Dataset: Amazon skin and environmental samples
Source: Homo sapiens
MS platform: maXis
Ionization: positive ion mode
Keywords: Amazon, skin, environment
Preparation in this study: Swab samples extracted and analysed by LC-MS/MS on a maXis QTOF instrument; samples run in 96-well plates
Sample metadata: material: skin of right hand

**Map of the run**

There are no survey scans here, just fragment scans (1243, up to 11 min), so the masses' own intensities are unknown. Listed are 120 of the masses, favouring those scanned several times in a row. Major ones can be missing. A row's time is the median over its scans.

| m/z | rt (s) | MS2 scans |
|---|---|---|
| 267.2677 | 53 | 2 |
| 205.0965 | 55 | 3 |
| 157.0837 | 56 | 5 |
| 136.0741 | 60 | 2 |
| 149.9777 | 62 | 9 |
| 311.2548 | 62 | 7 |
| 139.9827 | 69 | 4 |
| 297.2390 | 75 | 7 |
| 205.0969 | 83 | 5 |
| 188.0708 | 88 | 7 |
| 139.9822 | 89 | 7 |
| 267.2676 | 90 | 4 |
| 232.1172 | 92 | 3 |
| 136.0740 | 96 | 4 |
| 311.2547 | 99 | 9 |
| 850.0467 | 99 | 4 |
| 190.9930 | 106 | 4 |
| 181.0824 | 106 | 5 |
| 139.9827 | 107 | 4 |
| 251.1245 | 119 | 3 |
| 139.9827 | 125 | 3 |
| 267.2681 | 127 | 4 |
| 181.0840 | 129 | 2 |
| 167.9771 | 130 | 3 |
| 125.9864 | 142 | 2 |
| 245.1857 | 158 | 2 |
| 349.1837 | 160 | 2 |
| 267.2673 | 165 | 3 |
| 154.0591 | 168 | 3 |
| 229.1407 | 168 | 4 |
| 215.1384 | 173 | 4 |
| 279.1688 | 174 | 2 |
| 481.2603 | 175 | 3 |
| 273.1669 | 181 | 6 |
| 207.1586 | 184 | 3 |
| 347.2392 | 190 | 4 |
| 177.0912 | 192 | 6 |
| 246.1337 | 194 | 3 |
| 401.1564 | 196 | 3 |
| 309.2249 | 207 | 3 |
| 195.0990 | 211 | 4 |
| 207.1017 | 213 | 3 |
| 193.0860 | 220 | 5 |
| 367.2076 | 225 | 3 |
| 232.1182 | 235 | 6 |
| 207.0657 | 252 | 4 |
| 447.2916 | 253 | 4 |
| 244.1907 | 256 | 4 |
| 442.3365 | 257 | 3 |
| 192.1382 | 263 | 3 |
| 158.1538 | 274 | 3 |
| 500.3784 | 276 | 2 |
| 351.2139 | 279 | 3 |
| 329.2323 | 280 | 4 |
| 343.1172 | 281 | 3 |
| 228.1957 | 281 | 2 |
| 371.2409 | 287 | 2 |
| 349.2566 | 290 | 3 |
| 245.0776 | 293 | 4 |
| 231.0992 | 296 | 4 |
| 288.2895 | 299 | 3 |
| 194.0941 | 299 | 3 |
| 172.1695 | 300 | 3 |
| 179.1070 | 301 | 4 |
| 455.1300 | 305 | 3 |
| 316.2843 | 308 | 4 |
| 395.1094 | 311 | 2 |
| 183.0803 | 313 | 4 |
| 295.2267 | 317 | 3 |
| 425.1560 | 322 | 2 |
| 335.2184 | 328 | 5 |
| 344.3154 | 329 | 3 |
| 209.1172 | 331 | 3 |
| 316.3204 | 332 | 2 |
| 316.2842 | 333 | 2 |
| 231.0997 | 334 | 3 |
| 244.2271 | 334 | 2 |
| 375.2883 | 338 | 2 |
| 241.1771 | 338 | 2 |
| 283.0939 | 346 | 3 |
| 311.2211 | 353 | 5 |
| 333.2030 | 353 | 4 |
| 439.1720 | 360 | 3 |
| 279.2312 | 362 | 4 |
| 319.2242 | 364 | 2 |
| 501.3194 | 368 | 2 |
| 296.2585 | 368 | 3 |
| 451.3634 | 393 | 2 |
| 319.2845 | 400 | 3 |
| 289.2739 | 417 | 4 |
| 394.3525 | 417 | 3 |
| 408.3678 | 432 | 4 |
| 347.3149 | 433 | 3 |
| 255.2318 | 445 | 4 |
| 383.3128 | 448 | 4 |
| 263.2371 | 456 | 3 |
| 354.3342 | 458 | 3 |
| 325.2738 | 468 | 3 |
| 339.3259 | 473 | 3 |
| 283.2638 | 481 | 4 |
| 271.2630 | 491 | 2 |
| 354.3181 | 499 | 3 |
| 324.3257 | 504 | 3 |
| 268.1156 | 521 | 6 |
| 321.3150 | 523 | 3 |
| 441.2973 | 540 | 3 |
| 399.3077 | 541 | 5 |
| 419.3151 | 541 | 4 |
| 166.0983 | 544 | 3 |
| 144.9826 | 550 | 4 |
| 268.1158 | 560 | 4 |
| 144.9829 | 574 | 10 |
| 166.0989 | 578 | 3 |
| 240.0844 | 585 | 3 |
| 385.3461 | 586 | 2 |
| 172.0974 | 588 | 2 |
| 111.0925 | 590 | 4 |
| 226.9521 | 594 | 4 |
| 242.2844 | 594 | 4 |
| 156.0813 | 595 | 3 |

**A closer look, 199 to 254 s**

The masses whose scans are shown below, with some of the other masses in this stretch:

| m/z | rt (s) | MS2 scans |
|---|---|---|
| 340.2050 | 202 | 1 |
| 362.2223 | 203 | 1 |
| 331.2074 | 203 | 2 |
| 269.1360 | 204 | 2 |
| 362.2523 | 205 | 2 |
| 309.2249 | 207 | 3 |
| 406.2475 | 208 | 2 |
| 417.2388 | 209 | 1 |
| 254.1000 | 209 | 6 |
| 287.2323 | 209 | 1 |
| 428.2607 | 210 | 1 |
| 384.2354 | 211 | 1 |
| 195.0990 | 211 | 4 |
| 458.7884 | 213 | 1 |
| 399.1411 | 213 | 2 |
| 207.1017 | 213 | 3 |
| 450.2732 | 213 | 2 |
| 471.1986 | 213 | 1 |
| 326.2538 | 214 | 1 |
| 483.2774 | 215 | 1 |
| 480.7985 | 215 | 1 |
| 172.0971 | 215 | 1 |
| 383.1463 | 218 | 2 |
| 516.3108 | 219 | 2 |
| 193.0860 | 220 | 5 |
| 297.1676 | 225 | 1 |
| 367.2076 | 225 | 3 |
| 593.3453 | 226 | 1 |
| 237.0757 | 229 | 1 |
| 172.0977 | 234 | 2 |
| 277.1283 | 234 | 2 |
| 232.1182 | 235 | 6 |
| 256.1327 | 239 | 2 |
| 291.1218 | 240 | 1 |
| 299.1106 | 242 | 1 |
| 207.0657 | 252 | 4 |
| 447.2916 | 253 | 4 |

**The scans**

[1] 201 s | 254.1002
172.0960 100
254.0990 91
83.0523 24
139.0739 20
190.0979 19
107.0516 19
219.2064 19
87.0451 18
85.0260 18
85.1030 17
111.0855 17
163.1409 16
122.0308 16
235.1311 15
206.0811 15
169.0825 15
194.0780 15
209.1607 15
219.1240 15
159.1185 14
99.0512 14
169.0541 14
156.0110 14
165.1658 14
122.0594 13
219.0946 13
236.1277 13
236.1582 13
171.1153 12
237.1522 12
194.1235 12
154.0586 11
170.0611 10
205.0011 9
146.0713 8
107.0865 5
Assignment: Best ion formula, uncertain: C10H17NNaO5+. This ion alone may not settle the call.

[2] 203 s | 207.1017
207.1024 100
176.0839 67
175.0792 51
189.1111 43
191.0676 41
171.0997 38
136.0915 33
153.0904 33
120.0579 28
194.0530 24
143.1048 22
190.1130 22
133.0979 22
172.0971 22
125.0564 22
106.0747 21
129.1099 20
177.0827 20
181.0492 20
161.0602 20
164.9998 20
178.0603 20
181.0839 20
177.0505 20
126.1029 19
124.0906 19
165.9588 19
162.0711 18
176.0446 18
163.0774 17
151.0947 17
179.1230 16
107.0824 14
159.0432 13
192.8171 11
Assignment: Composition C12H15O3+; not identified further. Much of the strong signal is not assigned to this ion.

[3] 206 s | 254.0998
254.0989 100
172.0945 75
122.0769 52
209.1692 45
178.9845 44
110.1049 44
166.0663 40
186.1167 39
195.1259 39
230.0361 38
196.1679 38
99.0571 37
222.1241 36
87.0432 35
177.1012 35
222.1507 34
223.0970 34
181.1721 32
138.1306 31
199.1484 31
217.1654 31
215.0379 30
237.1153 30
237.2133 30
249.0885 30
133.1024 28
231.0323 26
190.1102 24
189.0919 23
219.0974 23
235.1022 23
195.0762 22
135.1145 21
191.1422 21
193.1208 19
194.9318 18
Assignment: Best ion formula, uncertain: C10H17NNaO5+. This ion alone may not settle the call. Much of the strong signal is not assigned to this ion.

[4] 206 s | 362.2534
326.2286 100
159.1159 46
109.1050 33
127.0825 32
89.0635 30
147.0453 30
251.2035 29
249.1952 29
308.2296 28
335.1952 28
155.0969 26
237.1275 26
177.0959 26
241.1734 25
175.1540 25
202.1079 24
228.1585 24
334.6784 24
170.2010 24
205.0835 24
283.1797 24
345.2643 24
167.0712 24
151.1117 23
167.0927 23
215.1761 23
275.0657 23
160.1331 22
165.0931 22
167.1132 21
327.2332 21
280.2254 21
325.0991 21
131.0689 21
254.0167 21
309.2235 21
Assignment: Composition C18H36NO6+; not identified further. This scan alone may not settle the call. Much of the strong signal is not assigned to this ion.

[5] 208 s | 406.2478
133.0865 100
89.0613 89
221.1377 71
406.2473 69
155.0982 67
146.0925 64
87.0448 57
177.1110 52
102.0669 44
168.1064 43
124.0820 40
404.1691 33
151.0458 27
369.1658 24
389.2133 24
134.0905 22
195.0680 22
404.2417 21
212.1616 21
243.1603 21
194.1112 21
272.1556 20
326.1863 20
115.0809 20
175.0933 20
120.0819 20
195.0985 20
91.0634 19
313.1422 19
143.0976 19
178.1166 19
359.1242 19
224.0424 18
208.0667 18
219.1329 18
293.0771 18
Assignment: Small ions: 133.0865 C6H13O3+, 87.0448 C4H7O2+. Possible markers: 133.0865 (polyethylene glycol unit).

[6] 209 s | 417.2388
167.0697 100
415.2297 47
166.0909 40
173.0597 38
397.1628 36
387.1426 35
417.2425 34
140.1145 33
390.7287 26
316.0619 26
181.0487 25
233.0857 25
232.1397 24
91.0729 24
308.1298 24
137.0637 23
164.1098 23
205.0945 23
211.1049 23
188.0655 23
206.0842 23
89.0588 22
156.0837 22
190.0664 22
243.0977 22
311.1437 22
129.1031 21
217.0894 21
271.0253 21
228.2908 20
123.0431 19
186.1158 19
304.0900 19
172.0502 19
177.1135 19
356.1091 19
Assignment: Best ion formula, uncertain: C23H33N2O5+. Much of the strong signal is not assigned to this ion.

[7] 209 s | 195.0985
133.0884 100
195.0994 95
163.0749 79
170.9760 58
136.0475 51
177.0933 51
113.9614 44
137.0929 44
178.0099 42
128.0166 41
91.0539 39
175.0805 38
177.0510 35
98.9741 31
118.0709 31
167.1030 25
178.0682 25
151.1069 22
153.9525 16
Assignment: Mass differences fit CO to 167.1030. Small ions: 151.1069 C5H15N2O3+.

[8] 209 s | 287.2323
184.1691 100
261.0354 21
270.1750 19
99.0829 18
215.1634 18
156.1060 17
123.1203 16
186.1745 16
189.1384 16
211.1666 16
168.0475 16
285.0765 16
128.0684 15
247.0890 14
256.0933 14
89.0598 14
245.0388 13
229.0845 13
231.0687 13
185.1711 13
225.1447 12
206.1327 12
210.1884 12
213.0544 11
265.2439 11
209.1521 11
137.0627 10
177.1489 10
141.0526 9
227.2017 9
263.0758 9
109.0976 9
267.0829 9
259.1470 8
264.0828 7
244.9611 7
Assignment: Composition C15H31N2O3+; not identified further. This scan alone may not settle the call. Much of the strong signal is not assigned to this ion.

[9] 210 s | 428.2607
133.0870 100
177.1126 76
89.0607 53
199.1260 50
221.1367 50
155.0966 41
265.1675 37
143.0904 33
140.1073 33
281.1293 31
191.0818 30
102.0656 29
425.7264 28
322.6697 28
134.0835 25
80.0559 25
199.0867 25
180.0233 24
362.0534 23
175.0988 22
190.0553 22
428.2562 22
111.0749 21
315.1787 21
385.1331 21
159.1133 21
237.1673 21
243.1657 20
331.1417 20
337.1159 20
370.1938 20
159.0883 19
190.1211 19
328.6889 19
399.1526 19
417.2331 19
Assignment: Small ions: 140.1073 C8H14NO+, 133.0870 C6H13O3+, 102.0656 C3H8N3O+, 89.0607 C4H9O2+. Possible markers: 133.0870 (polyethylene glycol unit), 89.0607 (polyethylene glycol unit).

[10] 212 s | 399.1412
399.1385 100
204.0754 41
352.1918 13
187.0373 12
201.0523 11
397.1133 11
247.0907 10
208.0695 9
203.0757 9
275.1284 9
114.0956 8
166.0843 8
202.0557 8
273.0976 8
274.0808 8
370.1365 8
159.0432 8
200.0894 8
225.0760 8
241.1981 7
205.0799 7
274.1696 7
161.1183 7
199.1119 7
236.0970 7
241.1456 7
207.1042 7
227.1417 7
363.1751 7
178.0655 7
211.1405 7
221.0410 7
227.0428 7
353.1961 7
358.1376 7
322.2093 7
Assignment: Best ion formula, uncertain: C20H24NaO7+.

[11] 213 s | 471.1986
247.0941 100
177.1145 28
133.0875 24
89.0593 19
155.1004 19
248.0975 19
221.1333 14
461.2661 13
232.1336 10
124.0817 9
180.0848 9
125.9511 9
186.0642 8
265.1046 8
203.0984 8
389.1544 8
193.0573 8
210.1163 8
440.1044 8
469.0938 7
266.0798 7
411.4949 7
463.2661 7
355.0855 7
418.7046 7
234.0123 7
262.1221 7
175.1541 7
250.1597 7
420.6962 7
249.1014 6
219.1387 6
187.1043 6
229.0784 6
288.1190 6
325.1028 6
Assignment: Best ion formula, uncertain: C24H32NaO8+. This scan alone may not settle the call.
Fragment ions: 89.0593 C4H9O2+ | 219.1387 C14H19O2+ | 221.1333 C17H17+ | 247.0941 C12H16NaO4+ | 265.1046 C12H18NaO5+ | 325.1028 C17H18NaO5+

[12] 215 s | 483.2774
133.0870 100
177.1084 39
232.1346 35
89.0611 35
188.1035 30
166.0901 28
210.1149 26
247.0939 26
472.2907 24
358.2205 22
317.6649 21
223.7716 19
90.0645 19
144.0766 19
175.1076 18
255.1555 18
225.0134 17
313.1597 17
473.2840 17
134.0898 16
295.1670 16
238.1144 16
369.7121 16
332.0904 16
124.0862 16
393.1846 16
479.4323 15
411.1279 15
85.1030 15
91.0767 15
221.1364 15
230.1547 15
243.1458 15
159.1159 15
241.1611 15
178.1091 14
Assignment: Small ions: 133.0870 C6H13O3+, 124.0862 C6H10N3+. Possible markers: 133.0870 (polyethylene glycol unit).

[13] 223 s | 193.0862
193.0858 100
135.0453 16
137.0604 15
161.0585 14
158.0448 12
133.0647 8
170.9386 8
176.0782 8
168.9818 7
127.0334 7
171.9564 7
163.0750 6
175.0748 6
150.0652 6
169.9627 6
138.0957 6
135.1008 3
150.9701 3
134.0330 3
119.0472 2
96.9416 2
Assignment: Ion C11H13O3+, likely [M+H]+ of C11H12O3; structure open.

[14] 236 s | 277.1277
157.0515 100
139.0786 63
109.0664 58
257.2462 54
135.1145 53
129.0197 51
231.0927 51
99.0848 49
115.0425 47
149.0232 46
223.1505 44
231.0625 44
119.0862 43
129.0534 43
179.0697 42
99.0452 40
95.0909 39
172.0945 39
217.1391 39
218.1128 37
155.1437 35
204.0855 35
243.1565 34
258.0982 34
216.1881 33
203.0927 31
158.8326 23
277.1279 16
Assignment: Best ion formula, uncertain: C12H21O7+. Much of the strong signal is not assigned to this ion.

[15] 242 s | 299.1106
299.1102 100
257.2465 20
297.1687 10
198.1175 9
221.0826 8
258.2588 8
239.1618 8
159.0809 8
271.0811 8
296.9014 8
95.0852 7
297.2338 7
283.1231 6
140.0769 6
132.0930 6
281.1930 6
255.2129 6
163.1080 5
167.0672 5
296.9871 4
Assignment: Mass differences fit C5H8O4 to 167.0672. Small ions: 95.0852 C7H11+.

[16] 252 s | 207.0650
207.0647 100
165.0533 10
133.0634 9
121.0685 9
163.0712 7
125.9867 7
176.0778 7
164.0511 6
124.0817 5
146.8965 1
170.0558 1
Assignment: Composition C11H11O4+; not identified further. This scan alone may not settle the call.

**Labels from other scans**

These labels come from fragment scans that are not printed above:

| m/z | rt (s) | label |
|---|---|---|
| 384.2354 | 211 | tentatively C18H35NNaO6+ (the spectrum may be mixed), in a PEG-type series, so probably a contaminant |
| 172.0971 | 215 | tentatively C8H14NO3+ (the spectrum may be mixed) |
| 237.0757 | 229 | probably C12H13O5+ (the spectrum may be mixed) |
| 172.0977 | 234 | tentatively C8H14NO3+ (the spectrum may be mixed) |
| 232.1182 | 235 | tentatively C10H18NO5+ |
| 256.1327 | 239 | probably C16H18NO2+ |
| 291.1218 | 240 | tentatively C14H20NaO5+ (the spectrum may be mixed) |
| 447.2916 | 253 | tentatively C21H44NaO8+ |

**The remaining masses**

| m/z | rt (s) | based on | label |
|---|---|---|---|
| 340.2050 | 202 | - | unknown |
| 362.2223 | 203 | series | likely a PEG-type polymer or detergent, one of a series 44.026 Da apart in neutral mass |
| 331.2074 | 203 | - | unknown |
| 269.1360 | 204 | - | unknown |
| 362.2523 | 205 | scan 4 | probably C18H36NO6+ (the spectrum may be mixed) |
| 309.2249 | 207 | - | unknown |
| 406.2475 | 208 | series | likely a PEG-type polymer or detergent, one of a series 44.026 Da apart in neutral mass |
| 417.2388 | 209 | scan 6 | tentatively C23H33N2O5+ (the spectrum may be mixed) |
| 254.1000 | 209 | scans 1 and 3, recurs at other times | tentatively C10H17NNaO5+ (perhaps background, or a peak's tail) |
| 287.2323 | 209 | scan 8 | probably C15H31N2O3+ (the spectrum may be mixed) |
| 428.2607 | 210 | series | likely a PEG-type polymer or detergent, one of a series 44.026 Da apart in neutral mass |
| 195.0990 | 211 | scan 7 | unknown |
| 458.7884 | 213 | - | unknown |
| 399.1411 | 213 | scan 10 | tentatively C20H24NaO7+ |
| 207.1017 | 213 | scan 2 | probably C12H15O3+ (the spectrum may be mixed) |
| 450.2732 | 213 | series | likely a PEG-type polymer or detergent, one of a series 44.026 Da apart in neutral mass |
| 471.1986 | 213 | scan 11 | tentatively C24H32NaO8+ |
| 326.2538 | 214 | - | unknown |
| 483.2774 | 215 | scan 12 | unknown |
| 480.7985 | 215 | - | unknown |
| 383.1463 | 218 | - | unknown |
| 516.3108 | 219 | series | likely a PEG-type polymer or detergent, one of a series 44.026 Da apart in neutral mass |
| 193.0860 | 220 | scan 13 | probably C11H12O3 [M+H]+ |
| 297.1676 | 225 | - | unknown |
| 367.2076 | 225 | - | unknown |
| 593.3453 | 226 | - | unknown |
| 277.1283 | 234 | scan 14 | tentatively C12H21O7+ (the spectrum may be mixed) |
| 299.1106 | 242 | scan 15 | unknown |
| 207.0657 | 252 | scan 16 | probably C11H11O4+ |